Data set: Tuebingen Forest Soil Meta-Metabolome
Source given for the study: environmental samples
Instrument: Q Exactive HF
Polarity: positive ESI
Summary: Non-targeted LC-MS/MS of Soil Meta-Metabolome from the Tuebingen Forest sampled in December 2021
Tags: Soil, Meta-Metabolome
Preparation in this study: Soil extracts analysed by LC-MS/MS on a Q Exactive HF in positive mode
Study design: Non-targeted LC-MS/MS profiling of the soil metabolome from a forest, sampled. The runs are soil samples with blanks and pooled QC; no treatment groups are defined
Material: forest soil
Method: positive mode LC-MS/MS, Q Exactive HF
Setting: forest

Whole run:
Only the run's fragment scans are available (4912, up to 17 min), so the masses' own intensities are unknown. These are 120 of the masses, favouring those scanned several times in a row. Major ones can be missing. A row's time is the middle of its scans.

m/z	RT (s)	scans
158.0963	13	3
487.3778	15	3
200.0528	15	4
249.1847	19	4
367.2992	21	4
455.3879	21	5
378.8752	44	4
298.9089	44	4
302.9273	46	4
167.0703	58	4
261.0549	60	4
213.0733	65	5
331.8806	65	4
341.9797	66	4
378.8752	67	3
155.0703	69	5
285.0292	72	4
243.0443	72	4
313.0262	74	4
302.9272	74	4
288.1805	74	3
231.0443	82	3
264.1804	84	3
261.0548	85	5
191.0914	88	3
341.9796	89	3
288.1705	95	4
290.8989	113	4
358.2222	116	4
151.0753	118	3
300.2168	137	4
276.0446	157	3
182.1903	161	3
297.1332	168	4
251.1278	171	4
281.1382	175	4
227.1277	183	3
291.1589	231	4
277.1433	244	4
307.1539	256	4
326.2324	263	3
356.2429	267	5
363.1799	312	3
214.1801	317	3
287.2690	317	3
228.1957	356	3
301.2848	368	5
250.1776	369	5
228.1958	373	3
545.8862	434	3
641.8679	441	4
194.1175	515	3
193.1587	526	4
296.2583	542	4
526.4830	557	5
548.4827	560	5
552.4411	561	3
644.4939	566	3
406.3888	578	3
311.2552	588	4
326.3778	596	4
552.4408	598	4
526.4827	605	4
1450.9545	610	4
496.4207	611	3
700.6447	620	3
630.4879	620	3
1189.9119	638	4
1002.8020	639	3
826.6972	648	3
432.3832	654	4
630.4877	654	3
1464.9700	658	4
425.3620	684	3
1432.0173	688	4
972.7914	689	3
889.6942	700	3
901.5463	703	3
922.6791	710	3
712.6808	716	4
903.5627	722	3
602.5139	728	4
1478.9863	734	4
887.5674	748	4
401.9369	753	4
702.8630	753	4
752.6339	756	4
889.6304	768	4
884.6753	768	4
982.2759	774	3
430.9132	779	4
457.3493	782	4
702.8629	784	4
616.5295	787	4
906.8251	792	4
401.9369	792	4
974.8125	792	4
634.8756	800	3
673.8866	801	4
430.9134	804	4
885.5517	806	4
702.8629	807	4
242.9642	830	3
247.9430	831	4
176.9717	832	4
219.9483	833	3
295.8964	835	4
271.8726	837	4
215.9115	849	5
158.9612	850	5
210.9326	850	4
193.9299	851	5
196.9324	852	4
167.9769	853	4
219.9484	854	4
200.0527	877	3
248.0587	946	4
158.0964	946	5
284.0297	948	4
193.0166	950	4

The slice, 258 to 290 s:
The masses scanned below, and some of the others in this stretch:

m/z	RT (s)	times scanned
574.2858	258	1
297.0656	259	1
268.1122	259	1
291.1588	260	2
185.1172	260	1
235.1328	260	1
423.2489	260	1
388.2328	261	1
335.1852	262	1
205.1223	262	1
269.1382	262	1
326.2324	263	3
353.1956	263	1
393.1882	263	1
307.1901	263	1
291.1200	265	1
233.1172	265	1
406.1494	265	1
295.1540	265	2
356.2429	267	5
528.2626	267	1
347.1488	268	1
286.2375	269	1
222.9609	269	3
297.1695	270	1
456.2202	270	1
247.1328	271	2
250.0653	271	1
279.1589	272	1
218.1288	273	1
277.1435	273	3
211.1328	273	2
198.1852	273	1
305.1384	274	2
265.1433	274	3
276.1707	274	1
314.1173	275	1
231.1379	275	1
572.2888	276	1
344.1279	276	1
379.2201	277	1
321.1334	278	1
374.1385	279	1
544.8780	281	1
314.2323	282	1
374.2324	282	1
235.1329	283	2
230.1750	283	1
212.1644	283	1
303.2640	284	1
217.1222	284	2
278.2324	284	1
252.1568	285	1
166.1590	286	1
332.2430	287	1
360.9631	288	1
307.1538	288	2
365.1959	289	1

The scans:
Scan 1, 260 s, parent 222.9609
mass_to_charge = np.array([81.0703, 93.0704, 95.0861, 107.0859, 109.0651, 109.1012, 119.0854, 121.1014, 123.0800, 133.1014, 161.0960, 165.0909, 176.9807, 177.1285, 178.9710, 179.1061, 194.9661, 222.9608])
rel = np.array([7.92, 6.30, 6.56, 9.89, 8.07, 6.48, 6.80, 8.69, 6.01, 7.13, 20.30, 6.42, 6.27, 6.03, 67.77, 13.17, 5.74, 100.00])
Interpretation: Mass differences fit CO2 to 178.9710.

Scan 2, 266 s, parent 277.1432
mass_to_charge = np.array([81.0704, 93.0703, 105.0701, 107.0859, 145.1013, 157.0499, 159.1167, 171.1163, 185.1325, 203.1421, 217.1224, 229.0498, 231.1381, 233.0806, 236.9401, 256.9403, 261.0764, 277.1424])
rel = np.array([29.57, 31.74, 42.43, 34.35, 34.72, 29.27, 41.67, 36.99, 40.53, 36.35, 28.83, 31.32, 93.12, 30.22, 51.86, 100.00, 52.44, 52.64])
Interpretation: The ion is C16H21O4+. A better scan would help confirm this.
Peaks: 277.1424 C16H21O4+ (precursor); 233.0806 C13H13O4+ loss of C3H8; 231.1381 C15H19O2+ loss of CH2O2; 217.1224 C14H17O2+ loss of C2H4O2; 185.1325 C14H17+ loss of C2H4O4; 171.1163 C13H15+; 159.1167 C12H15+; 157.0499 C7H9O4+; 145.1013 C11H13+; 107.0859 C8H11+; 105.0701 C8H9+; 93.0703 C7H9+; 81.0704 C6H9+

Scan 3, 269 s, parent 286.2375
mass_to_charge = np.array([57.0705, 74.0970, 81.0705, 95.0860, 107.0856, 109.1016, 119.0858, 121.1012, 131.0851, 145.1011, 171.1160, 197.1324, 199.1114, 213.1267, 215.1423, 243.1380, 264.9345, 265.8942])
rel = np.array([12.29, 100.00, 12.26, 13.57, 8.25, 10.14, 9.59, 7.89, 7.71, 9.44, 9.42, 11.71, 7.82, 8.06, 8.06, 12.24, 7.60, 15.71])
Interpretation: Tentative composition C16H32NO3+.
Peaks: 145.1011 C11H13+; 131.0851 C10H11+; 119.0858 C9H11+; 109.1016 C8H13+; 107.0856 C8H11+; 95.0860 C7H11+; 81.0705 C6H9+; 57.0705 C4H9+

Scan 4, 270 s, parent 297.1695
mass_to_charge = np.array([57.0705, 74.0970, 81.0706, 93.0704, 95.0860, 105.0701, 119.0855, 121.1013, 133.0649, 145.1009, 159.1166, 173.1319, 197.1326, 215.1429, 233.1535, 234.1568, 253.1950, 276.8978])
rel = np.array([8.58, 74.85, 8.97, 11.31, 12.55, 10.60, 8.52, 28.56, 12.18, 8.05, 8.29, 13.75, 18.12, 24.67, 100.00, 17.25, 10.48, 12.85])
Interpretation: C16H25O5+; most likely C16H24O5 as [M+H]+. No structure assigned.
Peaks: 233.1535 C15H21O2+ loss of CH2O2 + H2O; 215.1429 C15H19O+; 197.1326 C15H17+; 173.1319 C13H17+; 159.1166 C12H15+; 145.1009 C11H13+; 133.0649 C9H9O+; 119.0855 C9H11+; 105.0701 C8H9+; 95.0860 C7H11+; 93.0704 C7H9+; 81.0706 C6H9+; 57.0705 C4H9+

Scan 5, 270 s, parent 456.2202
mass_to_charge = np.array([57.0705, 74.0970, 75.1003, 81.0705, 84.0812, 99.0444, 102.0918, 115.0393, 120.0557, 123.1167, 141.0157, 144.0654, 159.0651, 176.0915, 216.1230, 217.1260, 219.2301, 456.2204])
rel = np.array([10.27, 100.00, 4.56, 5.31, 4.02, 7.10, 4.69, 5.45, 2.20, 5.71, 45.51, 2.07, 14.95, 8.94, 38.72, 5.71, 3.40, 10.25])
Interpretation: By mass alone: 123.1167 C9H15+, 115.0393 C5H7O3+, 99.0444 C5H7O2+, 81.0705 C6H9+, 74.0970 C4H12N+.

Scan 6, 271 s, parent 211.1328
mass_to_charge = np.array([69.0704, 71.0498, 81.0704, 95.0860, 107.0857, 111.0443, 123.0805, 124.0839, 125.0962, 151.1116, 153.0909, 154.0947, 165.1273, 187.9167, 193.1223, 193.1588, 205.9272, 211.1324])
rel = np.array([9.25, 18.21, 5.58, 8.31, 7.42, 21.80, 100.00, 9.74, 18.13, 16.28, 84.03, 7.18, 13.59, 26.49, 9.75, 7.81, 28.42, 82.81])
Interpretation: The ion is C12H19O3+.
Peaks: 211.1324 C12H19O3+ (precursor); 193.1223 C12H17O2+ loss of H2O; 165.1273 C11H17O+ loss of CH2O2; 153.0909 C9H13O2+ loss of C3H6O; 151.1116 C10H15O+ loss of C2H4O2; 125.0962 C8H13O+ loss of C4H6O2; 123.0805 C8H11O+ loss of C4H8O2; 111.0443 C6H7O2+; 107.0857 C8H11+; 95.0860 C7H11+; 81.0704 C6H9+; 71.0498 C4H7O+; 69.0704 C5H9+

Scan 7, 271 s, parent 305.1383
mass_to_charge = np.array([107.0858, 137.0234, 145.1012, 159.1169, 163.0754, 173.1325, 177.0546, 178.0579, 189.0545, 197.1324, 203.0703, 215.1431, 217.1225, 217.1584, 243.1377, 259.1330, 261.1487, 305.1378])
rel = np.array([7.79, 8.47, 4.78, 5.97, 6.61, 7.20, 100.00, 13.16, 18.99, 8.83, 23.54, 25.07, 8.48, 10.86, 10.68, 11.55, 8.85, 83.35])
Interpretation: The ion is C17H21O5+.
Peaks: 305.1378 C17H21O5+ (precursor); 261.1487 C16H21O3+ loss of CO2; 259.1330 C16H19O3+ loss of CH2O2; 243.1377 C16H19O2+ loss of CH2O3; 217.1584 C15H21O+ loss of C2O4; 217.1225 C14H17O2+ loss of C3H4O3; 215.1431 C15H19O+ loss of C2H2O4; 203.0703 C12H11O3+; 197.1324 C15H17+; 189.0545 C11H9O3+; 177.0546 C10H9O3+; 173.1325 C13H17+; 163.0754 C10H11O2+; 159.1169 C12H15+; 145.1012 C11H13+; 137.0234 C7H5O3+; 107.0858 C8H11+

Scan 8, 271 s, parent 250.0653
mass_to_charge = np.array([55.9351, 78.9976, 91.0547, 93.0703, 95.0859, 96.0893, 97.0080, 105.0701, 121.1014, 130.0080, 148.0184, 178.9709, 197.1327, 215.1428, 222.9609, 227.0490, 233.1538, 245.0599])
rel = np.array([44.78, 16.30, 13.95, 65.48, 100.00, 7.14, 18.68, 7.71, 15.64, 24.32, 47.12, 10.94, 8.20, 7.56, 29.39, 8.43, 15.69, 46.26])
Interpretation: By mass alone: 105.0701 C8H9+, 95.0859 C7H11+, 93.0703 C7H9+, 91.0547 C7H7+.

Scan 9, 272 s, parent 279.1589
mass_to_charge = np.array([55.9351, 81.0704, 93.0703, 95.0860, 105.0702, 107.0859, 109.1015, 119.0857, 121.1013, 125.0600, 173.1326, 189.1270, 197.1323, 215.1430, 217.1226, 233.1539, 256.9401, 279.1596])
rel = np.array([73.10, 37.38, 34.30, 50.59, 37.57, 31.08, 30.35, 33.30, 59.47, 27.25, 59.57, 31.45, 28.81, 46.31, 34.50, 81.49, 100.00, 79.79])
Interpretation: C16H23O4+; most likely C16H22O4 as [M+H]+. No structure assigned.
Peaks: 279.1596 C16H23O4+ (precursor); 233.1539 C15H21O2+ loss of CH2O2; 217.1226 C14H17O2+ loss of C2H6O2; 215.1430 C15H19O+ loss of CH2O2 + H2O; 197.1323 C15H17+; 189.1270 C13H17O+ loss of C3H6O3; 173.1326 C13H17+; 125.0600 C7H9O2+; 119.0857 C9H11+; 109.1015 C8H13+; 107.0859 C8H11+; 105.0702 C8H9+; 95.0860 C7H11+; 93.0703 C7H9+; 81.0704 C6H9+

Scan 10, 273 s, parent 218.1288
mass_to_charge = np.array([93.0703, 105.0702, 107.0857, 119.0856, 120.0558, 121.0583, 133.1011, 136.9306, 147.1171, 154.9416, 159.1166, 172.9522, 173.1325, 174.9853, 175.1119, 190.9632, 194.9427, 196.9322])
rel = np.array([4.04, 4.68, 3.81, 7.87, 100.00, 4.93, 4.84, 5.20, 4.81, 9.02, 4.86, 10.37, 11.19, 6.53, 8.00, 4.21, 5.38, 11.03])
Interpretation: C12H16N3O+; most likely C12H15N3O as [M+H]+. No structure assigned.
Peaks: 147.1171 C11H15+ loss of CHN3O; 120.0558 C6H6N3+ loss of C6H10O; 119.0856 C9H11+ loss of C3H5N3O; 105.0702 C8H9+; 93.0703 C7H9+

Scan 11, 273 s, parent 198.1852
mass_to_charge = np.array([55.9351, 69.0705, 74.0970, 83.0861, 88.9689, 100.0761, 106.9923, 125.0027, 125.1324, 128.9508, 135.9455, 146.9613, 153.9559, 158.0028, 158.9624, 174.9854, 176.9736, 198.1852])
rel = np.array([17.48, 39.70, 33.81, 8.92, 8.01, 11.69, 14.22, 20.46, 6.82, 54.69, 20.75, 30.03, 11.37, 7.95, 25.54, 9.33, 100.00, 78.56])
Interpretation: Tentative composition C12H24NO+. Some main peaks are unassigned, so the spectrum may be mixed.

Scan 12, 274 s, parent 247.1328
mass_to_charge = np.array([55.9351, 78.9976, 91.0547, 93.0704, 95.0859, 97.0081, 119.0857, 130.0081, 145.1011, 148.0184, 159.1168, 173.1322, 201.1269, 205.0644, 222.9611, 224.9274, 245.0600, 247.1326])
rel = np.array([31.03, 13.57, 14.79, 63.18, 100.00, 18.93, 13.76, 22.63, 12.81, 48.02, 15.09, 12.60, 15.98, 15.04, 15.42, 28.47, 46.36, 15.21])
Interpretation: The ion is C15H19O3+.
Peaks: 247.1326 C15H19O3+ (precursor); 201.1269 C14H17O+ loss of CH2O2; 173.1322 C13H17+ loss of C2H2O3; 159.1168 C12H15+ loss of C3H4O3; 145.1011 C11H13+; 119.0857 C9H11+; 95.0859 C7H11+; 93.0704 C7H9+; 91.0547 C7H7+

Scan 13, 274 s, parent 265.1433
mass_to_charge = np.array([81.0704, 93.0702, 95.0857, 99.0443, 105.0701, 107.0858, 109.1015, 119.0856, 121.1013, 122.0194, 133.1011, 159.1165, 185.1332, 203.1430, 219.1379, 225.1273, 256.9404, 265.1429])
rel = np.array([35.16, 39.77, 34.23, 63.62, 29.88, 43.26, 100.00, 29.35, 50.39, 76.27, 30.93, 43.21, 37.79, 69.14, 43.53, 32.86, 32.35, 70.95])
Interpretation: C15H21O4+; most likely C15H20O4 as [M+H]+. No structure assigned.
Peaks: 265.1429 C15H21O4+ (precursor); 219.1379 C14H19O2+ loss of CH2O2; 203.1430 C14H19O+ loss of CH2O3; 185.1332 C14H17+ loss of CH4O4; 159.1165 C12H15+; 119.0856 C9H11+; 109.1015 C8H13+; 107.0858 C8H11+; 105.0701 C8H9+; 99.0443 C5H7O2+; 95.0857 C7H11+; 93.0702 C7H9+; 81.0704 C6H9+

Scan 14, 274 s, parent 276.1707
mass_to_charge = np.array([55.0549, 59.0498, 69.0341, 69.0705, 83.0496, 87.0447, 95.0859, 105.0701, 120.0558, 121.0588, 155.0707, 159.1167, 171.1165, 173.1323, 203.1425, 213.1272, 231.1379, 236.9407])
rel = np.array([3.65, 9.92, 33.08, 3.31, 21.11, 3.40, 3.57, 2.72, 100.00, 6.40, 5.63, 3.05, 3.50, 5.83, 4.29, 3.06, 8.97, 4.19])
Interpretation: Tentative composition C15H22N3O2+.
Peaks: 173.1323 C13H17+; 120.0558 C6H6N3+; 83.0496 C5H7O+; 69.0341 C4H5O+; 59.0498 C3H7O+

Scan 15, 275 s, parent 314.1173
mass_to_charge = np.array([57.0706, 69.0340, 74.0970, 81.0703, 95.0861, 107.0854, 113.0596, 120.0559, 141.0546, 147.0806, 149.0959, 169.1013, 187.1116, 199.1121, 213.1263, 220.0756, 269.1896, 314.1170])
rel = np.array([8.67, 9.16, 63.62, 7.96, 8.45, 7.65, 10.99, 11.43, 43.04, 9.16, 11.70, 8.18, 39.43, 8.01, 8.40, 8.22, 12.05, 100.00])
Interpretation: By mass alone: 149.0959 C10H13O+, 141.0546 C7H9O3+, 120.0559 C6H6N3+, 113.0596 C6H9O2+, 107.0854 C8H11+, 95.0861 C7H11+, 81.0703 C6H9+, 74.0970 C4H12N+, 69.0340 C4H5O+.

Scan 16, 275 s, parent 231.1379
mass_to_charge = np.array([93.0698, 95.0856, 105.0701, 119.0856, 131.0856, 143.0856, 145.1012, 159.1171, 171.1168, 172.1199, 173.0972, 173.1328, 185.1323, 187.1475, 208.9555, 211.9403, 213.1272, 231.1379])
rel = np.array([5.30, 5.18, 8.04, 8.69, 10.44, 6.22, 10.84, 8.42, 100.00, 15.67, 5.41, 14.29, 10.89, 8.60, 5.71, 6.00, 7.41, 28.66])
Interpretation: The ion is C15H19O2+.
Peaks: 231.1379 C15H19O2+ (precursor); 213.1272 C15H17O+ loss of H2O; 185.1323 C14H17+ loss of CH2O2; 173.1328 C13H17+ loss of C2H2O2; 173.0972 C12H13O+ loss of C3H6O; 171.1168 C13H15+ loss of C2H4O2; 159.1171 C12H15+ loss of C3H4O2; 145.1012 C11H13+ loss of C4H6O2; 143.0856 C11H11+ loss of C4H8O2; 131.0856 C10H11+; 119.0856 C9H11+; 105.0701 C8H9+; 95.0856 C7H11+; 93.0698 C7H9+

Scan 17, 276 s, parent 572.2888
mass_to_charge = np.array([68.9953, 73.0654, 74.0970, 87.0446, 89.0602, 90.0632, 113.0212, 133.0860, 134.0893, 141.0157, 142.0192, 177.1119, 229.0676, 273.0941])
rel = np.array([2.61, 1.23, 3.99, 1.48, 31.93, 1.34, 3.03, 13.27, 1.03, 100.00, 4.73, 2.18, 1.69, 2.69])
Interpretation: By mass alone: 89.0602 C4H9O2+. Often a marker: 89.0602 (polyethylene glycol unit); isomers are possible.

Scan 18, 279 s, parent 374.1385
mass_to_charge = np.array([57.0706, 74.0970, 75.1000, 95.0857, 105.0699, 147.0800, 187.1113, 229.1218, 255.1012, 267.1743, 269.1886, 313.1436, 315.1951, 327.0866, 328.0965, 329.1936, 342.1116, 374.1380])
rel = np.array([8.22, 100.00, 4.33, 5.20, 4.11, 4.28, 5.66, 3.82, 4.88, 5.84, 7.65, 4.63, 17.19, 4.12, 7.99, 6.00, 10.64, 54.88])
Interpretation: By mass alone: 95.0857 C7H11+, 74.0970 C4H12N+.

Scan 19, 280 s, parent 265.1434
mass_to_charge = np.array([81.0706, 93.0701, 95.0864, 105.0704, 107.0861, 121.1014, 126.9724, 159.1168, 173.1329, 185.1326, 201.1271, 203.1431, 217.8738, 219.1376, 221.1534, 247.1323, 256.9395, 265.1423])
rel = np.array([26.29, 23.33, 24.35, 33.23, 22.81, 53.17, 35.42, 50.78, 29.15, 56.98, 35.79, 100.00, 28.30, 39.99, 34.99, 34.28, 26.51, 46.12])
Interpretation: The ion is C15H21O4+.
Peaks: 265.1423 C15H21O4+ (precursor); 221.1534 C14H21O2+ loss of CO2; 219.1376 C14H19O2+ loss of CH2O2; 203.1431 C14H19O+ loss of CH2O3; 201.1271 C14H17O+ loss of CH2O2 + H2O; 185.1326 C14H17+ loss of CH4O4; 173.1329 C13H17+ loss of C2H4O4; 159.1168 C12H15+; 107.0861 C8H11+; 105.0704 C8H9+; 95.0864 C7H11+; 93.0701 C7H9+; 81.0706 C6H9+

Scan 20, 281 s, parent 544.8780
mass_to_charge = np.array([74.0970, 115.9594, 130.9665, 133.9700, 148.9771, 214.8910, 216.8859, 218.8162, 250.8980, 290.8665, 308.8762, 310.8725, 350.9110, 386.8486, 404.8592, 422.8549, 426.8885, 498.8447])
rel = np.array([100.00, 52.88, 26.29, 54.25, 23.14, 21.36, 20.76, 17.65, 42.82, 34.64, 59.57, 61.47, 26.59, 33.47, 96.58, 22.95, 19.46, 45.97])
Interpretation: Reads as inorganic or metal-containing ion.

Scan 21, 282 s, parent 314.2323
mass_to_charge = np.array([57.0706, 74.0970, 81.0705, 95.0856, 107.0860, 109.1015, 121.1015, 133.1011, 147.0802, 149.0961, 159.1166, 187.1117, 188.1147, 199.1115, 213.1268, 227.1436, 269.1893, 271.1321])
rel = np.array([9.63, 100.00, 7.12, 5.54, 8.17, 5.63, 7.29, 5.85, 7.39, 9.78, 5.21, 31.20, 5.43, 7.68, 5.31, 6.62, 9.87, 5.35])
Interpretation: The ion is C17H32NO4+.
Peaks: 159.1166 C12H15+; 149.0961 C10H13O+; 147.0802 C10H11O+; 109.1015 C8H13+; 107.0860 C8H11+; 95.0856 C7H11+; 81.0705 C6H9+; 57.0706 C4H9+

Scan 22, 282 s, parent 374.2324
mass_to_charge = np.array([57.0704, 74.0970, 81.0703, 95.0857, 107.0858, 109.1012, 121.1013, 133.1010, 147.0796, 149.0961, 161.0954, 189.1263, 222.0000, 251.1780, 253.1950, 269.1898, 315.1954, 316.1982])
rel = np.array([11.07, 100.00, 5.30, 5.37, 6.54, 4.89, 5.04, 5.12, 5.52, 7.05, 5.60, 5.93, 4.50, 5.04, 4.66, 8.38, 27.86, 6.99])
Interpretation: The ion is C22H32NO4+.
Peaks: 315.1954 C20H27O3+ loss of C2H5NO; 269.1898 C19H25O+; 253.1950 C19H25+; 161.0954 C11H13O+; 149.0961 C10H13O+; 109.1012 C8H13+; 107.0858 C8H11+; 95.0857 C7H11+; 81.0703 C6H9+; 74.0970 C4H12N+; 57.0704 C4H9+

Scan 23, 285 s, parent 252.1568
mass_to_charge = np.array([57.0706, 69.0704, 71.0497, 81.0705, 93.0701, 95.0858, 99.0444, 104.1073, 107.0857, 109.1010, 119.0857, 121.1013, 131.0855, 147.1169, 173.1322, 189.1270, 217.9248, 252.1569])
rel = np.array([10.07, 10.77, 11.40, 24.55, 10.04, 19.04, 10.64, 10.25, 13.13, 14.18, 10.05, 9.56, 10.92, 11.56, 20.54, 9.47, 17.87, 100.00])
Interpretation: The ion is C12H23NNaO3+. This ion alone may not settle the call.
Peaks: 252.1569 C12H23NNaO3+ (precursor); 147.1169 C11H15+; 131.0855 C10H11+; 119.0857 C9H11+; 109.1010 C8H13+; 107.0857 C8H11+; 104.1073 C5H14NO+; 99.0444 C5H7O2+; 95.0858 C7H11+; 93.0701 C7H9+; 81.0705 C6H9+; 71.0497 C4H7O+; 69.0704 C5H9+; 57.0706 C4H9+

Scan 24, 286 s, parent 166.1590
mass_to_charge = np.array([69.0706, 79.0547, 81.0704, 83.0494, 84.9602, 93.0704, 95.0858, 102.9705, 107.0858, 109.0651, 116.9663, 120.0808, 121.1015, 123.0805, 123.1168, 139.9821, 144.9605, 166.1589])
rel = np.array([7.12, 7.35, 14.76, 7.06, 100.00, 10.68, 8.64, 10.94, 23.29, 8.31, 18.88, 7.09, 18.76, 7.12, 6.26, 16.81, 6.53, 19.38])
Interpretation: Tentative composition C11H20N+. May be an in-source fragment. Some main peaks are unassigned, so the spectrum may be mixed.

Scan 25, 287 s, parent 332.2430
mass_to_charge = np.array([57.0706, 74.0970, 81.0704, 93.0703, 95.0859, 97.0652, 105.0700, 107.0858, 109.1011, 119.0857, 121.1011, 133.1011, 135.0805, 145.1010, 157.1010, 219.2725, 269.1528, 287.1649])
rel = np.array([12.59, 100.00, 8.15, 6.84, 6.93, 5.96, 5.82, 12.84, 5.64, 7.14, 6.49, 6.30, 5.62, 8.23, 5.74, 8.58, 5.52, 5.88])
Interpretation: Tentative composition C17H34NO5+.
Peaks: 157.1010 C12H13+; 145.1010 C11H13+; 135.0805 C9H11O+; 119.0857 C9H11+; 109.1011 C8H13+; 107.0858 C8H11+; 105.0700 C8H9+; 97.0652 C6H9O+; 95.0859 C7H11+; 93.0703 C7H9+; 81.0704 C6H9+; 57.0706 C4H9+

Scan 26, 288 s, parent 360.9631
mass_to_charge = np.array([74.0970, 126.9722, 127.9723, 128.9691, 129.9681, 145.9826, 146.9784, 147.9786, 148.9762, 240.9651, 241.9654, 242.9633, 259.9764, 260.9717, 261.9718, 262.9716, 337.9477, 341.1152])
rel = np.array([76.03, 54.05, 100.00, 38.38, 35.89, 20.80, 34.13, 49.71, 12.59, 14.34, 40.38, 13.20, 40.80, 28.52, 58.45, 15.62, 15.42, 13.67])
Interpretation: By mass alone: 74.0970 C4H12N+.

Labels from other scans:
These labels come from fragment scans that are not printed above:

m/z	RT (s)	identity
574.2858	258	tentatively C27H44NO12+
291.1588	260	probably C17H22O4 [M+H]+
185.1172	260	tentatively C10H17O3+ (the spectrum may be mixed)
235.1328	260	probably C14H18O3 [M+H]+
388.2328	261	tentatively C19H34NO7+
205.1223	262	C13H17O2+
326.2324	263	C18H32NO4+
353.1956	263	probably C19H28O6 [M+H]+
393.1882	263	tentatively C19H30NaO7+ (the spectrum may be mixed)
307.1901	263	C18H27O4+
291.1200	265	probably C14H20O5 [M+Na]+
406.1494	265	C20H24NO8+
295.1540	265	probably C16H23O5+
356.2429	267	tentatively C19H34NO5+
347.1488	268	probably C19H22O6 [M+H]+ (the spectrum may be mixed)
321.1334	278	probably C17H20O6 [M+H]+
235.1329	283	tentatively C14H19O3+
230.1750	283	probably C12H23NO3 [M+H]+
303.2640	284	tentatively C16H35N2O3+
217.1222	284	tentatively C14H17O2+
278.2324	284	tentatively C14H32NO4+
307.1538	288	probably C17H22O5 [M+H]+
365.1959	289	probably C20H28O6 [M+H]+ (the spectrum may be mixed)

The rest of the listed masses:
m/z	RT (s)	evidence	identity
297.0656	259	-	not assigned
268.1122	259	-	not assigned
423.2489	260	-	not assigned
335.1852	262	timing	probably [M+H-H2O]+ of the molecule that gives 353.1956 (C19H28O6)
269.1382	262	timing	probably [M+H]+ of the molecule that gives 291.1200 (C14H20O5)
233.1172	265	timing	probably [M+H-2H2O]+ of the molecule that gives 291.1200 (C14H20O5)
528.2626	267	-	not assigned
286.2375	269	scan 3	tentatively C16H32NO3+
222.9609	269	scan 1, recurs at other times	not assigned (perhaps background, or a peak's tail)
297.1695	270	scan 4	probably C16H24O5 [M+H]+
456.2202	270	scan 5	not assigned
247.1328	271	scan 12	C15H19O3+
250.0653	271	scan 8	not assigned
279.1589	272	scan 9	probably C16H22O4 [M+H]+
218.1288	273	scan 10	probably C12H15N3O [M+H]+
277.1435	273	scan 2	probably C16H21O4+
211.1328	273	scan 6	C12H19O3+
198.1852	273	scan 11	tentatively C12H24NO+ (the spectrum may be mixed)
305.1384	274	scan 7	C17H21O5+
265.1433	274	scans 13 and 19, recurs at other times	probably C15H20O4 [M+H]+ (perhaps background, or a peak's tail)
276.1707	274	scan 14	tentatively C15H22N3O2+
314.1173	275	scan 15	not assigned
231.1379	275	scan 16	C15H19O2+
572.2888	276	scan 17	not assigned
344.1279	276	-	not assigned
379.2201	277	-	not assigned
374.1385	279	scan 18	not assigned
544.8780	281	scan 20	probably an inorganic or metal-containing ion
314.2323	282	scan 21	C17H32NO4+
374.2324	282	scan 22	C22H32NO4+
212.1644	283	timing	probably [M+H-H2O]+ of the molecule that gives 230.1750 (C12H23NO3)
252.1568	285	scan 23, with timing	probably [M+Na]+ of the molecule that gives 230.1750 (C12H23NO3)
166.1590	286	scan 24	tentatively C11H20N+ (the spectrum may be mixed)
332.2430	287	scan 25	tentatively C17H34NO5+
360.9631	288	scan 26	not assigned

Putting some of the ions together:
- At 263 s, 2 masses probably come from one molecule, C19H28O6: 353.1956 [M+H]+ and 335.1852 [M+H-H2O]+.
- At 265 s, 3 masses probably come from one molecule, C14H20O5: 291.1200 [M+Na]+, 269.1382 [M+H]+ and 233.1172 [M+H-2H2O]+.
- At 283 s, 3 masses probably come from one molecule, C12H23NO3: 230.1750 [M+H]+, 252.1568 [M+Na]+ and 212.1644 [M+H-H2O]+.